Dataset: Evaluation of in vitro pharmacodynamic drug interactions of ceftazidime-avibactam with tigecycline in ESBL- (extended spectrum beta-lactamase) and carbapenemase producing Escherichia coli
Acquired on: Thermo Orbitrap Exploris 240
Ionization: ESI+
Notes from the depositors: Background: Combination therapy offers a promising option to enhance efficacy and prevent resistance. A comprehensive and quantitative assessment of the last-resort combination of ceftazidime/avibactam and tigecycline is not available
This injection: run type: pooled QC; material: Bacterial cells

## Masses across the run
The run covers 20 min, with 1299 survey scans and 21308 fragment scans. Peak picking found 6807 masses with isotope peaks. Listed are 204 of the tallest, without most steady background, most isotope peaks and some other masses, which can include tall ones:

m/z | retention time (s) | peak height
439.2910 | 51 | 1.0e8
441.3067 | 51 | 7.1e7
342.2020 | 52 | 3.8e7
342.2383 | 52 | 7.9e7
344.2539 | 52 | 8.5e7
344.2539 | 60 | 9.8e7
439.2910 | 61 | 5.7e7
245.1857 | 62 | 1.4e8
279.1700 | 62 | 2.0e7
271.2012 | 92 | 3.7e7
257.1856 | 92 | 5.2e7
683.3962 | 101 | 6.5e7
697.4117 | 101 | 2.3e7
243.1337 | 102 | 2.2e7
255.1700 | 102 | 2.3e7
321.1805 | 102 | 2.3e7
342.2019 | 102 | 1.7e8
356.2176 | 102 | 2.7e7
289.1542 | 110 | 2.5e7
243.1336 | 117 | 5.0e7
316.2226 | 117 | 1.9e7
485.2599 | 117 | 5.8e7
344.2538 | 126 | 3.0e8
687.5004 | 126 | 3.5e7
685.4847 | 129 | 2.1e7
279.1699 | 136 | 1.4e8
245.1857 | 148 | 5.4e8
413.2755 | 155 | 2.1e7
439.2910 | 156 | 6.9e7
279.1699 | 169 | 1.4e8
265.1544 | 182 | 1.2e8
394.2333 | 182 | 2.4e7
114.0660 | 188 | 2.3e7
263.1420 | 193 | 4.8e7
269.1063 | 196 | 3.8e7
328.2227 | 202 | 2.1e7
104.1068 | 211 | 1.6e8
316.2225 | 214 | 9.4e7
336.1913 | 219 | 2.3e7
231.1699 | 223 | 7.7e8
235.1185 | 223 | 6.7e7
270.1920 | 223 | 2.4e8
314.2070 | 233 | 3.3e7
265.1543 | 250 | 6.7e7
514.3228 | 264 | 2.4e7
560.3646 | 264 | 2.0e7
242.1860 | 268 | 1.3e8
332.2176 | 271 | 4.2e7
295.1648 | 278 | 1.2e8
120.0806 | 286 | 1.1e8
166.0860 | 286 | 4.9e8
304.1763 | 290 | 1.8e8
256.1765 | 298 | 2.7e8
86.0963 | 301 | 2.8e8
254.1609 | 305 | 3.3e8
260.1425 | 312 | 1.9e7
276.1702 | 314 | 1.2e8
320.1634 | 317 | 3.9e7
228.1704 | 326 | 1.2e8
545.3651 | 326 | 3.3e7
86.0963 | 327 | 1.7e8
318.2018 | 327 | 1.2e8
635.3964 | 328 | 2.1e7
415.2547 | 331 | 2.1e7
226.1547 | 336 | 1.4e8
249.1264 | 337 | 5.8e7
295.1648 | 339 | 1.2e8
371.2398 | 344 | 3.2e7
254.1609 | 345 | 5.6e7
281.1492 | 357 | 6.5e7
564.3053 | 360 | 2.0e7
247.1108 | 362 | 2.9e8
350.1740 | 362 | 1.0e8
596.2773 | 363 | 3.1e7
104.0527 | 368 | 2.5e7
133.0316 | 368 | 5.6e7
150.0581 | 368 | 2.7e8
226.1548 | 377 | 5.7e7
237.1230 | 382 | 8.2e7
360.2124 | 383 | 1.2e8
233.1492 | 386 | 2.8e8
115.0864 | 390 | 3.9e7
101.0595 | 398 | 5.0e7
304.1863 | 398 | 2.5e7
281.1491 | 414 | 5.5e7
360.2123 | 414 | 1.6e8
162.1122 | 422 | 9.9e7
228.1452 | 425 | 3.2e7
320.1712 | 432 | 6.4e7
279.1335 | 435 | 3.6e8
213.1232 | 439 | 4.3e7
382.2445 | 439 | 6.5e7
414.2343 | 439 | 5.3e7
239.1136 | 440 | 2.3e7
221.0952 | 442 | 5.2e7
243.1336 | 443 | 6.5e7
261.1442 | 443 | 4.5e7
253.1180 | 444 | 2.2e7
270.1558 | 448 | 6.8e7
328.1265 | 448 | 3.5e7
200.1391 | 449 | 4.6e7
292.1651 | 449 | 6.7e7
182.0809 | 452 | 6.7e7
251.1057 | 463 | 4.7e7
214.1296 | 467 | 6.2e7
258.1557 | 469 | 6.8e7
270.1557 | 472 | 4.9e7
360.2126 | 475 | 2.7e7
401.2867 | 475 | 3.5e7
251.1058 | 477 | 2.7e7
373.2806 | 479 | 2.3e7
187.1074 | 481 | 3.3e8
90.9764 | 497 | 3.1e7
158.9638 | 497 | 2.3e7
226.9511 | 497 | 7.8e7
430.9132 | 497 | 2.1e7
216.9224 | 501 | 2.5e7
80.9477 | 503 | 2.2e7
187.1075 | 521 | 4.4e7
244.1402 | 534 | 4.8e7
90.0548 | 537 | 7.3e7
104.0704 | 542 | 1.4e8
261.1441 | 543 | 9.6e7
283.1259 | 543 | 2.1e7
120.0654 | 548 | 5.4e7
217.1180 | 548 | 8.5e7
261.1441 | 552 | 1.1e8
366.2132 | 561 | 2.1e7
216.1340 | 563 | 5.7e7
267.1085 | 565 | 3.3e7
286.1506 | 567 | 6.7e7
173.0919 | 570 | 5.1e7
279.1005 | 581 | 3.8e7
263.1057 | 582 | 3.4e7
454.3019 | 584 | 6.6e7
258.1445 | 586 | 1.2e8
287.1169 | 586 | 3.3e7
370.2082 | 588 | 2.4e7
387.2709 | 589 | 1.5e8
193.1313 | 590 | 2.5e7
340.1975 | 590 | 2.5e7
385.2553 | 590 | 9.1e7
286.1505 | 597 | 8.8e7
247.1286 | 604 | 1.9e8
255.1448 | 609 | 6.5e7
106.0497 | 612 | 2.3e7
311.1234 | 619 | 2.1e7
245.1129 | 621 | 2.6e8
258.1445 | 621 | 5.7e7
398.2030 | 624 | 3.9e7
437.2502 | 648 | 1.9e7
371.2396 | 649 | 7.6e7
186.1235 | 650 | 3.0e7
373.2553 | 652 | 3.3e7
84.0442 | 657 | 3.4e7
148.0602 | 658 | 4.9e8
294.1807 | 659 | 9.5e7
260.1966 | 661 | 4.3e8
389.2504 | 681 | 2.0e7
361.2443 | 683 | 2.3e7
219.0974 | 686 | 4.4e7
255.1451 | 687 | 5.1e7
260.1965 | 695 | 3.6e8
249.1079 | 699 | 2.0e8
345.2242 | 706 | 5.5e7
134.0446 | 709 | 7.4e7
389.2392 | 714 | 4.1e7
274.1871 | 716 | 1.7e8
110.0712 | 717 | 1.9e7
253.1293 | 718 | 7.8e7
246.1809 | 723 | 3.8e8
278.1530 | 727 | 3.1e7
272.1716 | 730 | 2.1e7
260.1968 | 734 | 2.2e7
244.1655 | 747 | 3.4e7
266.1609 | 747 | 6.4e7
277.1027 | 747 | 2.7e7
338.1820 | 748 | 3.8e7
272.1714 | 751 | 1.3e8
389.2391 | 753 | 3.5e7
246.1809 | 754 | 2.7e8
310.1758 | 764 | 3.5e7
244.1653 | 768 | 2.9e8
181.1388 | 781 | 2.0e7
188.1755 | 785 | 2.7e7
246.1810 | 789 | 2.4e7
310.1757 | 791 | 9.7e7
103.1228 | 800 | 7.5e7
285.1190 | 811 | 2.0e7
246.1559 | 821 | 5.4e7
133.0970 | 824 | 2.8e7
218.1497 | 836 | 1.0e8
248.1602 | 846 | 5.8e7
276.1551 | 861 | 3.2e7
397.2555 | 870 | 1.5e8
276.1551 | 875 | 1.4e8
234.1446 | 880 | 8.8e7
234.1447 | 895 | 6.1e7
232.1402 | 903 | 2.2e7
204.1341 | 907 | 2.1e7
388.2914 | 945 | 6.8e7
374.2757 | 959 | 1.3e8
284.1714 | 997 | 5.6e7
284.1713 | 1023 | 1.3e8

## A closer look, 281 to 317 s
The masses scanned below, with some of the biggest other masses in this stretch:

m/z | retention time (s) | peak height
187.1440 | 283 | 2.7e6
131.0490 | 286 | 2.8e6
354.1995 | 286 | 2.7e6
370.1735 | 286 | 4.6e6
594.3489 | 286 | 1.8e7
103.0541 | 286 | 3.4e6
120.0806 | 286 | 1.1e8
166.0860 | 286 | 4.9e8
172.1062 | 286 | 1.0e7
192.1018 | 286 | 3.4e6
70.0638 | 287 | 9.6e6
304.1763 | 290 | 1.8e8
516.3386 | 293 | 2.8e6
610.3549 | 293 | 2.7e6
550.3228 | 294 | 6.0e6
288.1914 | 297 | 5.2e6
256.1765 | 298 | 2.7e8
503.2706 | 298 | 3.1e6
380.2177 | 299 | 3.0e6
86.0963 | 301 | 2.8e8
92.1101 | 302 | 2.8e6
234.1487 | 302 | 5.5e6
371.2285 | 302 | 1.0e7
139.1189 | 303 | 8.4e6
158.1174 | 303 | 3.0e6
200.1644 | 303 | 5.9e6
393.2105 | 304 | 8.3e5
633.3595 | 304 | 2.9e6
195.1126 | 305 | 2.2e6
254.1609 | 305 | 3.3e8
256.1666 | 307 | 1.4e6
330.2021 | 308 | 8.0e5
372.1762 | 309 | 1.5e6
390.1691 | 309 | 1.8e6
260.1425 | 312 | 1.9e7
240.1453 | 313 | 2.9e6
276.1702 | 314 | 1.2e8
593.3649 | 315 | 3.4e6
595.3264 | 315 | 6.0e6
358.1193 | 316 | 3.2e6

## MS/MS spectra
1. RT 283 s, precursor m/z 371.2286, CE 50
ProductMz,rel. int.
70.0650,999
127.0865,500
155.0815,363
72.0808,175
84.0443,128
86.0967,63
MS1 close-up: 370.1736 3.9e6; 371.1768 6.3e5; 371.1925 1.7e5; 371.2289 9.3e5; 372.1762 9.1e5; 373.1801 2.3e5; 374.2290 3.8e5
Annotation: Likely formula C17H30N4O5 ([M+H]+, ion C17H31N4O5+). Estimated probability 0.99. Class: Polypeptides.
Peak formulas, by exact mass:
- 70.0650 = C4H8N+
- 72.0808 = C4H10N+
- 84.0443 = C4H6NO+
- 86.0967 = C5H12N+
- 127.0865 = C6H11N2O+
- 155.0815 = C7H11N2O2+
Chance of each structure for C17H30N4O5 [M+H]+:
- CC(C)C(NC(=O)C(NC(=O)C1CCCN1C(=O)CN)C(C)C)C(=O)O (in silico) (22%)
- other (78%)

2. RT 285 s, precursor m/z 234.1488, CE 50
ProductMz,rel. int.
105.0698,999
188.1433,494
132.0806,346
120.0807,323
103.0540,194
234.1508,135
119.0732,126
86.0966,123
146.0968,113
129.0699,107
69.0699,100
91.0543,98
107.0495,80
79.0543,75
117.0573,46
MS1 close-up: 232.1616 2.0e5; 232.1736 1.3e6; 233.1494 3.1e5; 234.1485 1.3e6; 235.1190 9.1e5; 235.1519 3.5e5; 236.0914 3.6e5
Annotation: Ion formula C14H20NO2+; adduct and structure open. Estimated probability 1.00.
Peak formulas, by exact mass:
- 69.0699 = C5H9+ loss of C9H11NO2
- 79.0543 = C6H7+ loss of C8H13NO2
- 86.0966 = C5H12N+ loss of C9H8O2
- 91.0543 = C7H7+ loss of C7H13NO2
- 103.0540 = C8H7+ loss of C6H13NO2
- 105.0698 = C8H9+ loss of C6H11NO2
- 107.0495 = C7H7O+ loss of C7H13NO
- 119.0732 = C8H9N+•
- 120.0807 = C8H10N+ loss of C6H10O2
- 129.0699 = C10H9+ loss of C4H11NO2
- 132.0806 = C9H10N+ loss of C5H10O2
- 146.0968 = C10H12N+ loss of C4H8O2
- 188.1433 = C13H18N+ loss of CH2O2
- 234.1508 = C14H20NO2+ precursor

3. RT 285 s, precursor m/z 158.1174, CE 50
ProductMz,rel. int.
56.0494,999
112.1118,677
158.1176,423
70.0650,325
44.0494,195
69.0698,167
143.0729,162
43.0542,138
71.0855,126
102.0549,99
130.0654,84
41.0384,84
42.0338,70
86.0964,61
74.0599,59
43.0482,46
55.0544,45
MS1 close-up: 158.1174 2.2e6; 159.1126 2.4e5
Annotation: Likely formula C8H15NO2 ([M+H]+, ion C8H16NO2+). Estimated probability 0.73. Class: Carboxylic acids and derivatives.
Peak formulas, by exact mass:
- 41.0384 = C3H5+ loss of C5H11NO2
- 42.0338 = C2H4N+ loss of C6H12O2
- 43.0542 = C3H7+ loss of C5H9NO2
- 44.0494 = C2H6N+ loss of C6H10O2
- 55.0544 = C4H7+ loss of C4H9NO2
- 56.0494 = C3H6N+ loss of C5H10O2
- 69.0698 = C5H9+ loss of C3H7NO2
- 70.0650 = C4H8N+ loss of C4H8O2
- 71.0855 = C5H11+ loss of C3H5NO2
- 74.0599 = C3H8NO+ loss of C5H8O
- 86.0964 = C5H12N+ loss of C3H4O2
- 102.0549 = C4H8NO2+ loss of C4H8
- 112.1118 = C7H14N+ loss of CH2O2
- 158.1176 = C8H16NO2+ precursor

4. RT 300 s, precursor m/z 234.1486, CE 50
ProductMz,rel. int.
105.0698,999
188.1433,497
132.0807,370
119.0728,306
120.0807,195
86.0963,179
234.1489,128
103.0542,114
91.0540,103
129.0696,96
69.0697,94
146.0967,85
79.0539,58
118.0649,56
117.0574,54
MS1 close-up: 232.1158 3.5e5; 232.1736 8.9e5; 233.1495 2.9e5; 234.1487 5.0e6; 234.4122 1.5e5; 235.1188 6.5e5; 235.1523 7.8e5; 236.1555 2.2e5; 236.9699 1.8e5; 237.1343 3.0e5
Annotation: Ion formula C14H20NO2+; adduct and structure open. Estimated probability 1.00.
Peak formulas, by exact mass:
- 69.0697 = C5H9+ loss of C9H11NO2
- 79.0539 = C6H7+ loss of C8H13NO2
- 86.0963 = C5H12N+ loss of C9H8O2
- 91.0540 = C7H7+ loss of C7H13NO2
- 103.0542 = C8H7+ loss of C6H13NO2
- 105.0698 = C8H9+ loss of C6H11NO2
- 118.0649 = C8H8N+ loss of C6H12O2
- 119.0728 = C8H9N+•
- 120.0807 = C8H10N+ loss of C6H10O2
- 129.0696 = C10H9+ loss of C4H11NO2
- 132.0807 = C9H10N+ loss of C5H10O2
- 146.0967 = C10H12N+ loss of C4H8O2
- 188.1433 = C13H18N+ loss of CH2O2
- 234.1489 = C14H20NO2+ precursor

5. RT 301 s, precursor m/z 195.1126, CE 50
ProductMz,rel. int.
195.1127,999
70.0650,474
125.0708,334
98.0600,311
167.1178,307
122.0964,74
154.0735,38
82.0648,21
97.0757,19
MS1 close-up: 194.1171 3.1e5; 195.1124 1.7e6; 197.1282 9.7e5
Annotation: Ion formula C10H15N2O2+; adduct and structure open. Estimated probability 1.00.
Peak formulas, by exact mass:
- 70.0650 = C4H8N+ loss of C6H7NO2
- 82.0648 = C5H8N+ loss of C5H7NO2
- 97.0757 = C5H9N2+ loss of C5H6O2
- 98.0600 = C5H8NO+ loss of C5H7NO
- 122.0964 = C8H12N+ loss of C2H3NO2
- 125.0708 = C6H9N2O+ loss of C4H6O
- 167.1178 = C9H15N2O+ loss of CO
- 195.1127 = C10H15N2O2+ precursor

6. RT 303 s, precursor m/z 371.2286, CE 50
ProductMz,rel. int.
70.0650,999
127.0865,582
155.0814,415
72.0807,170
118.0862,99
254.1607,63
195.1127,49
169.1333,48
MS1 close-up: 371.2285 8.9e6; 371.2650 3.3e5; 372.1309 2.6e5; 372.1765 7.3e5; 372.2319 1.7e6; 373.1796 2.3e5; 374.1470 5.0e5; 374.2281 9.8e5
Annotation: Likely formula C17H30N4O5 ([M+H]+, ion C17H31N4O5+). Estimated probability 1.00. Class: Polypeptides.
Peak formulas, by exact mass:
- 70.0650 = C4H8N+
- 72.0807 = C4H10N+
- 118.0862 = C5H12NO2+
- 127.0865 = C6H11N2O+
- 155.0814 = C7H11N2O2+
- 169.1333 = C9H17N2O+
- 195.1127 = C10H15N2O2+ loss of C7H16N2O3
Chance of each structure for C17H30N4O5 [M+H]+:
- CC(C)C(NC(=O)C(NC(=O)C1CCCN1C(=O)CN)C(C)C)C(=O)O (in silico) (22%)
- other (78%)

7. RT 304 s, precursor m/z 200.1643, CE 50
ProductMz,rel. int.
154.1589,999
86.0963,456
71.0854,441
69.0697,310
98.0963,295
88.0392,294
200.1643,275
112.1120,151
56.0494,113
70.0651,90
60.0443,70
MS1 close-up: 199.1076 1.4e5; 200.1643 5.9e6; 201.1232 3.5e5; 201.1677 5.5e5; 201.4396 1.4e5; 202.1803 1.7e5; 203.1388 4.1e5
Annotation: Likely formula C11H21NO2 ([M+H]+, ion C11H22NO2+). Estimated probability 0.75.
Peak formulas, by exact mass:
- 56.0494 = C3H6N+ loss of C8H16O2
- 60.0443 = C2H6NO+ loss of C9H16O
- 69.0697 = C5H9+ loss of C6H13NO2
- 70.0651 = C4H8N+ loss of C7H14O2
- 71.0854 = C5H11+ loss of C6H11NO2
- 86.0963 = C5H12N+ loss of C6H10O2
- 88.0392 = C3H6NO2+ loss of C8H16
- 98.0963 = C6H12N+ loss of C5H10O2
- 112.1120 = C7H14N+ loss of C4H8O2
- 154.1589 = C10H20N+ loss of CH2O2
- 200.1643 = C11H22NO2+ precursor

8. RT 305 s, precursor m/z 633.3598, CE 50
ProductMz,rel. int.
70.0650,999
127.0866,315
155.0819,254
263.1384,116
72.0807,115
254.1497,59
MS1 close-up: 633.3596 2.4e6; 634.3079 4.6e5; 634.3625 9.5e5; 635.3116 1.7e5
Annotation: Ion formula C31H49N6O8+; adduct and structure open. Estimated probability 0.91.
Peak formulas, by exact mass:
- 70.0650 = C4H8N+
- 72.0807 = C4H10N+
- 127.0866 = C6H11N2O+
- 155.0819 = C7H11N2O2+
- 254.1497 = C12H20N3O3+
- 263.1384 = C14H19N2O3+

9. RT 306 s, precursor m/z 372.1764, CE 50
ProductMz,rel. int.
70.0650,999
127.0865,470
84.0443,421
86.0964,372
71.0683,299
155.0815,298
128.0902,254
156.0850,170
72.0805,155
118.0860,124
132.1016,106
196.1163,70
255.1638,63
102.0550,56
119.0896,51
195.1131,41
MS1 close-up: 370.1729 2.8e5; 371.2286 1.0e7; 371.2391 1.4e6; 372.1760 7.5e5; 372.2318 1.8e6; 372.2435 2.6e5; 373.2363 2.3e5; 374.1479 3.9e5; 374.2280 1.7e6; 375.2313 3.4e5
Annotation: Ion formula C16H26N3O7+; adduct and structure open. Estimated probability 0.95.
Peak formulas, by exact mass:
- 70.0650 = C4H8N+
- 72.0805 = C4H10N+
- 84.0443 = C4H6NO+
- 86.0964 = C5H12N+
- 102.0550 = C4H8NO2+
- 118.0860 = C5H12NO2+
- 127.0865 = C6H11N2O+
- 132.1016 = C6H14NO2+
- 155.0815 = C7H11N2O2+
- 195.1131 = C10H15N2O2+ loss of C6H11NO5

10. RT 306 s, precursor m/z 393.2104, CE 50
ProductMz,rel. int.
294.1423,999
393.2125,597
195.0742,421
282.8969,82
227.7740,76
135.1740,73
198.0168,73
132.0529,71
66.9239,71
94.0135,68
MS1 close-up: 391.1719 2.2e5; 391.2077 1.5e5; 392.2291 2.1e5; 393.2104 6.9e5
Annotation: This mass peaks at the same time as that of scan 1, and together they fit one molecule, C17H30N4O5, as [M+H]+ there and [M+Na]+ here. The ion is then C17H30N4NaO5+.
Peak formulas, by exact mass:
- 94.0135 = CH4NO4+
- 132.0529 = C5H7N3Na+
- 195.0742 = C7H12N2NaO3+ loss of C10H18N2O2
- 294.1423 = C12H21N3NaO4+ loss of C5H9NO
- 393.2125 = C17H30N4NaO5+ precursor

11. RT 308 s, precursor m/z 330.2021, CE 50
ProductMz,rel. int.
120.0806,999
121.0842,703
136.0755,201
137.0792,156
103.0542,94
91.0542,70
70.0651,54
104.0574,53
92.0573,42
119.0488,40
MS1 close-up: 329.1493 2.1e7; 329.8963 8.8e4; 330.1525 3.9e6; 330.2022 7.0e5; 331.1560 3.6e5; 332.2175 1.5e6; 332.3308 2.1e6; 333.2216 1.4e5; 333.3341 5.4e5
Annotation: Ion formula C15H28N3O5+; adduct and structure open. Another ion of the same compound would help confirm this. Estimated probability 0.93.
Peak formulas, by exact mass:
- 70.0651 = C4H8N+
- 91.0542 = C7H7+
- 103.0542 = C8H7+
- 119.0488 = C8H7O+
- 120.0806 = C8H10N+
- 136.0755 = C8H10NO+ loss of C7H18N2O4

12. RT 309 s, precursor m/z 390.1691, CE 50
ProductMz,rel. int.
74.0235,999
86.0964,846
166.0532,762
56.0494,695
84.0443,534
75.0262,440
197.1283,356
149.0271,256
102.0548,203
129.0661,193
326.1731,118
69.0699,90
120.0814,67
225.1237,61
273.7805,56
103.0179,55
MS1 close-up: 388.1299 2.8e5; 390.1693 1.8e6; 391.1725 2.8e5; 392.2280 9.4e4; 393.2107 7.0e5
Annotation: Likely formula C16H27N3O6S ([M+H]+, ion C16H28N3O6S+). Estimated probability 0.74. Class: Polypeptides.
Peak formulas, by exact mass:
- 56.0494 = C3H6N+
- 69.0699 = C5H9+
- 74.0235 = C2H4NO2+
- 84.0443 = C4H6NO+
- 86.0964 = C5H12N+
- 102.0548 = C4H8NO2+
- 120.0814 = C8H10N+
- 129.0661 = C5H9N2O2+
- 149.0271 = C5H9O3S+
- 166.0532 = C5H12NO3S+
- 197.1283 = C10H17N2O2+ loss of C6H11NO4S
- 225.1237 = C11H17N2O3+ loss of C5H11NO3S
Chance of each structure for C16H27N3O6S [M+H]+:
- CCC(C)C(NC(=O)C1CCC(=O)N1)C(=O)NC(CCS(C)=O)C(=O)O (in silico) (11%)
- CC(C)CC(NC(=O)C1CCC(=O)N1)C(=O)NC(CCS(C)=O)C(=O)O (in silico) (3%)
- other (86%)

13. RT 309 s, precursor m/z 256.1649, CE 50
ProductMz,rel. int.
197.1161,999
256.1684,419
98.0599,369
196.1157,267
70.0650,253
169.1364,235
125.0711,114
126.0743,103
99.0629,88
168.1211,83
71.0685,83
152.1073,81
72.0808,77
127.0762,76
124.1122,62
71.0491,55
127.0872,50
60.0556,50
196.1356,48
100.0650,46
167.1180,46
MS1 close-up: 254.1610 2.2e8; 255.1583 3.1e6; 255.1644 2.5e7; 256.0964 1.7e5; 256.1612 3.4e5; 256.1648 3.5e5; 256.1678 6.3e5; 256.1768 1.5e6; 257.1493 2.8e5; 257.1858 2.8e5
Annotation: Ion formula C12H22N3O3+; adduct and structure open. A better scan would help confirm this. Estimated probability 0.96. The spectrum may be mixed.
Peak formulas, by exact mass:
- 70.0650 = C4H8N+ loss of C8H14N2O3
- 71.0491 = C4H7O+ loss of C8H15N3O2
- 72.0808 = C4H10N+ loss of C8H12N2O3
- 98.0599 = C5H8NO+ loss of C7H14N2O2
- 124.1122 = C8H14N+ loss of C4H8N2O3
- 125.0711 = C6H9N2O+ loss of C6H13NO2
- 127.0762 = C7H11O2+ loss of C5H11N3O
- 127.0872 = C6H11N2O+ loss of C6H11NO2
- 152.1073 = C9H14NO+ loss of C3H8N2O2
- 167.1180 = C9H15N2O+ loss of C3H7NO2
- 197.1161 = C11H17O3+ loss of CH5N3
- 256.1684 = C12H22N3O3+ precursor

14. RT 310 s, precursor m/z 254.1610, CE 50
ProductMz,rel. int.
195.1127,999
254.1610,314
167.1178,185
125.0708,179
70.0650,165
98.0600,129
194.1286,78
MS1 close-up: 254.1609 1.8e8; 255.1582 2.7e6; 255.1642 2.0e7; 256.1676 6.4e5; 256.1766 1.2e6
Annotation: Ion formula C11H20N5O2+; adduct and structure open. Estimated probability 1.00. Class: Carboxylic acids and derivatives.
Peak formulas, by exact mass:
- 70.0650 = C4H8N+ loss of C7H12N4O2
- 98.0600 = C5H8NO+ loss of C6H12N4O
- 125.0708 = C6H9N2O+ loss of C5H11N3O
- 167.1178 = C9H15N2O+ loss of C2H5N3O
- 194.1286 = C10H16N3O+ loss of CH4N2O
- 195.1127 = C10H15N2O2+ loss of CH5N3
- 254.1610 = C11H20N5O2+ precursor

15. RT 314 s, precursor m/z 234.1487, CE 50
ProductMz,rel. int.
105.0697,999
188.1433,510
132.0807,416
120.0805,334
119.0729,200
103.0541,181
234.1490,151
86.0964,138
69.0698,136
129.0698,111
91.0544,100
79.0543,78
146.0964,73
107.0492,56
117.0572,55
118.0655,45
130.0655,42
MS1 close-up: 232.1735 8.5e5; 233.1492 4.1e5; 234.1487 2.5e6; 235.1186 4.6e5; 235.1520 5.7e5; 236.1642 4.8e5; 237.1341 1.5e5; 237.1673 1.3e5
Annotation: Ion formula C14H20NO2+; adduct and structure open. Estimated probability 1.00.
Peak formulas, by exact mass:
- 69.0698 = C5H9+ loss of C9H11NO2
- 79.0543 = C6H7+ loss of C8H13NO2
- 86.0964 = C5H12N+ loss of C9H8O2
- 91.0544 = C7H7+ loss of C7H13NO2
- 103.0541 = C8H7+ loss of C6H13NO2
- 105.0697 = C8H9+ loss of C6H11NO2
- 107.0492 = C7H7O+ loss of C7H13NO
- 118.0655 = C8H8N+ loss of C6H12O2
- 119.0729 = C8H9N+•
- 120.0805 = C8H10N+ loss of C6H10O2
- 129.0698 = C10H9+ loss of C4H11NO2
- 130.0655 = C9H8N+ loss of C5H12O2
- 132.0807 = C9H10N+ loss of C5H10O2
- 146.0964 = C10H12N+ loss of C4H8O2
- 188.1433 = C13H18N+ loss of CH2O2
- 234.1490 = C14H20NO2+ precursor

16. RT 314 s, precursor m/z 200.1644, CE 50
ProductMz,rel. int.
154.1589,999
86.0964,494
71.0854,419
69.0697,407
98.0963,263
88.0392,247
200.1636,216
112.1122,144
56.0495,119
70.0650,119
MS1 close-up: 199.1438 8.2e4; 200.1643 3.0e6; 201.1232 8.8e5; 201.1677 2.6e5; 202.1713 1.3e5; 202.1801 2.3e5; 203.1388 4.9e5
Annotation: Likely formula C11H21NO2 ([M+H]+, ion C11H22NO2+). Estimated probability 0.75.
Peak formulas, by exact mass:
- 56.0495 = C3H6N+ loss of C8H16O2
- 69.0697 = C5H9+ loss of C6H13NO2
- 70.0650 = C4H8N+ loss of C7H14O2
- 71.0854 = C5H11+ loss of C6H11NO2
- 86.0964 = C5H12N+ loss of C6H10O2
- 88.0392 = C3H6NO2+ loss of C8H16
- 98.0963 = C6H12N+ loss of C5H10O2
- 112.1122 = C7H14N+ loss of C4H8O2
- 154.1589 = C10H20N+ loss of CH2O2
- 200.1636 = C11H22NO2+ precursor

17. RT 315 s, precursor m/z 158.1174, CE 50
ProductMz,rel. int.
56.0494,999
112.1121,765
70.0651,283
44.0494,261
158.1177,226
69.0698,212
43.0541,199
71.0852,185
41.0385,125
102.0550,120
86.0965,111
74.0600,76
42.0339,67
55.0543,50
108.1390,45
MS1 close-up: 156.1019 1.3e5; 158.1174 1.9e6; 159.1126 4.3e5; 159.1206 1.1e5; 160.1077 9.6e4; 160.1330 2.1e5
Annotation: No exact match. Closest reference: Azepane-2-carboxylic acid, O=C(O)C1CCCCCN1 ([M+H]+ 144.1019), shifted by +14.0157 (+CH2). (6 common, 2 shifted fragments) Ion C8H16NO2+, neutral C8H15NO2. The formula is firmer than the structure.
Peak formulas, by exact mass:
- 41.0385 = C3H5+ loss of C5H11NO2
- 42.0339 = C2H4N+ loss of C6H12O2
- 43.0541 = C3H7+ loss of C5H9NO2
- 44.0494 = C2H6N+ loss of C6H10O2
- 55.0543 = C4H7+ loss of C4H9NO2
- 56.0494 = C3H6N+ loss of C5H10O2
- 69.0698 = C5H9+ loss of C3H7NO2
- 70.0651 = C4H8N+ loss of C4H8O2
- 112.1121 = C7H14N+ loss of CH2O2
- 158.1177 = C8H16NO2+ precursor

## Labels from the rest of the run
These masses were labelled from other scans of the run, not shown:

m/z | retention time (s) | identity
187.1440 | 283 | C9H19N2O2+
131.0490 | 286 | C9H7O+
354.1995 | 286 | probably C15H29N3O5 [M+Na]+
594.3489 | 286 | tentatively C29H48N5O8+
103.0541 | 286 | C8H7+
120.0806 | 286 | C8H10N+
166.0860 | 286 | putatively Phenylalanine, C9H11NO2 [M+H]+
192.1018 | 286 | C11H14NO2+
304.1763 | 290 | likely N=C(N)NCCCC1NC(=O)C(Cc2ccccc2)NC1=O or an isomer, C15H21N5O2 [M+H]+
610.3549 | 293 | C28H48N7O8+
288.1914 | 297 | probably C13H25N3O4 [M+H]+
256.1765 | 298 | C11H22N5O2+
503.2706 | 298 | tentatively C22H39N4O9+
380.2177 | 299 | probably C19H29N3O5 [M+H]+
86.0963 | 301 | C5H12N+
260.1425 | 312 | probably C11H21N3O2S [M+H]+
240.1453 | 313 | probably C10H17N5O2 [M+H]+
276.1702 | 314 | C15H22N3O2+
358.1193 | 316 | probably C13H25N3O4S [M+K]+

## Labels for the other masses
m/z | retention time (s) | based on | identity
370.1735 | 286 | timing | probably [M+K]+ of the molecule that gives 354.1995 (C15H29N3O5)
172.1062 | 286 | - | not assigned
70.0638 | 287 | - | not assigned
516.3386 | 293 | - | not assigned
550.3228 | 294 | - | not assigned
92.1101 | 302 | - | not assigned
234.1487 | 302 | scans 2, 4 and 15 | C14H20NO2+
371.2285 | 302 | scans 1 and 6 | probably C17H30N4O5 [M+H]+
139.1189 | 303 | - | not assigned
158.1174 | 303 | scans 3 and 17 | probably C8H15NO2 [M+H]+
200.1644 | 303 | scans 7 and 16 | probably C11H21NO2 [M+H]+
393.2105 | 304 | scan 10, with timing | probably [M+Na]+ of the molecule that gives 371.2285 (C17H30N4O5)
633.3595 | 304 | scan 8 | C31H49N6O8+
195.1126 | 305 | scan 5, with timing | C10H15N2O2+, probably an in-source fragment of the molecule that gives 254.1609 (C11H20N5O2+)
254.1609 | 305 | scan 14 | C11H20N5O2+
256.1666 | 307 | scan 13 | probably C12H22N3O3+ (the spectrum may be mixed)
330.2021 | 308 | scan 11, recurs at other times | probably C15H28N3O5+ (perhaps background, or a peak's tail)
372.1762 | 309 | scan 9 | C16H26N3O7+
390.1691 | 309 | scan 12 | probably C16H27N3O6S [M+H]+
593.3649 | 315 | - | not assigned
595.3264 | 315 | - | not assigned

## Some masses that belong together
- At 286 s, 2 masses probably come from one molecule, C15H29N3O5: 354.1995 [M+Na]+ and 370.1735 [M+K]+.
- At 302 s, 2 masses probably come from one molecule, C17H30N4O5: 371.2285 [M+H]+ and 393.2105 [M+Na]+.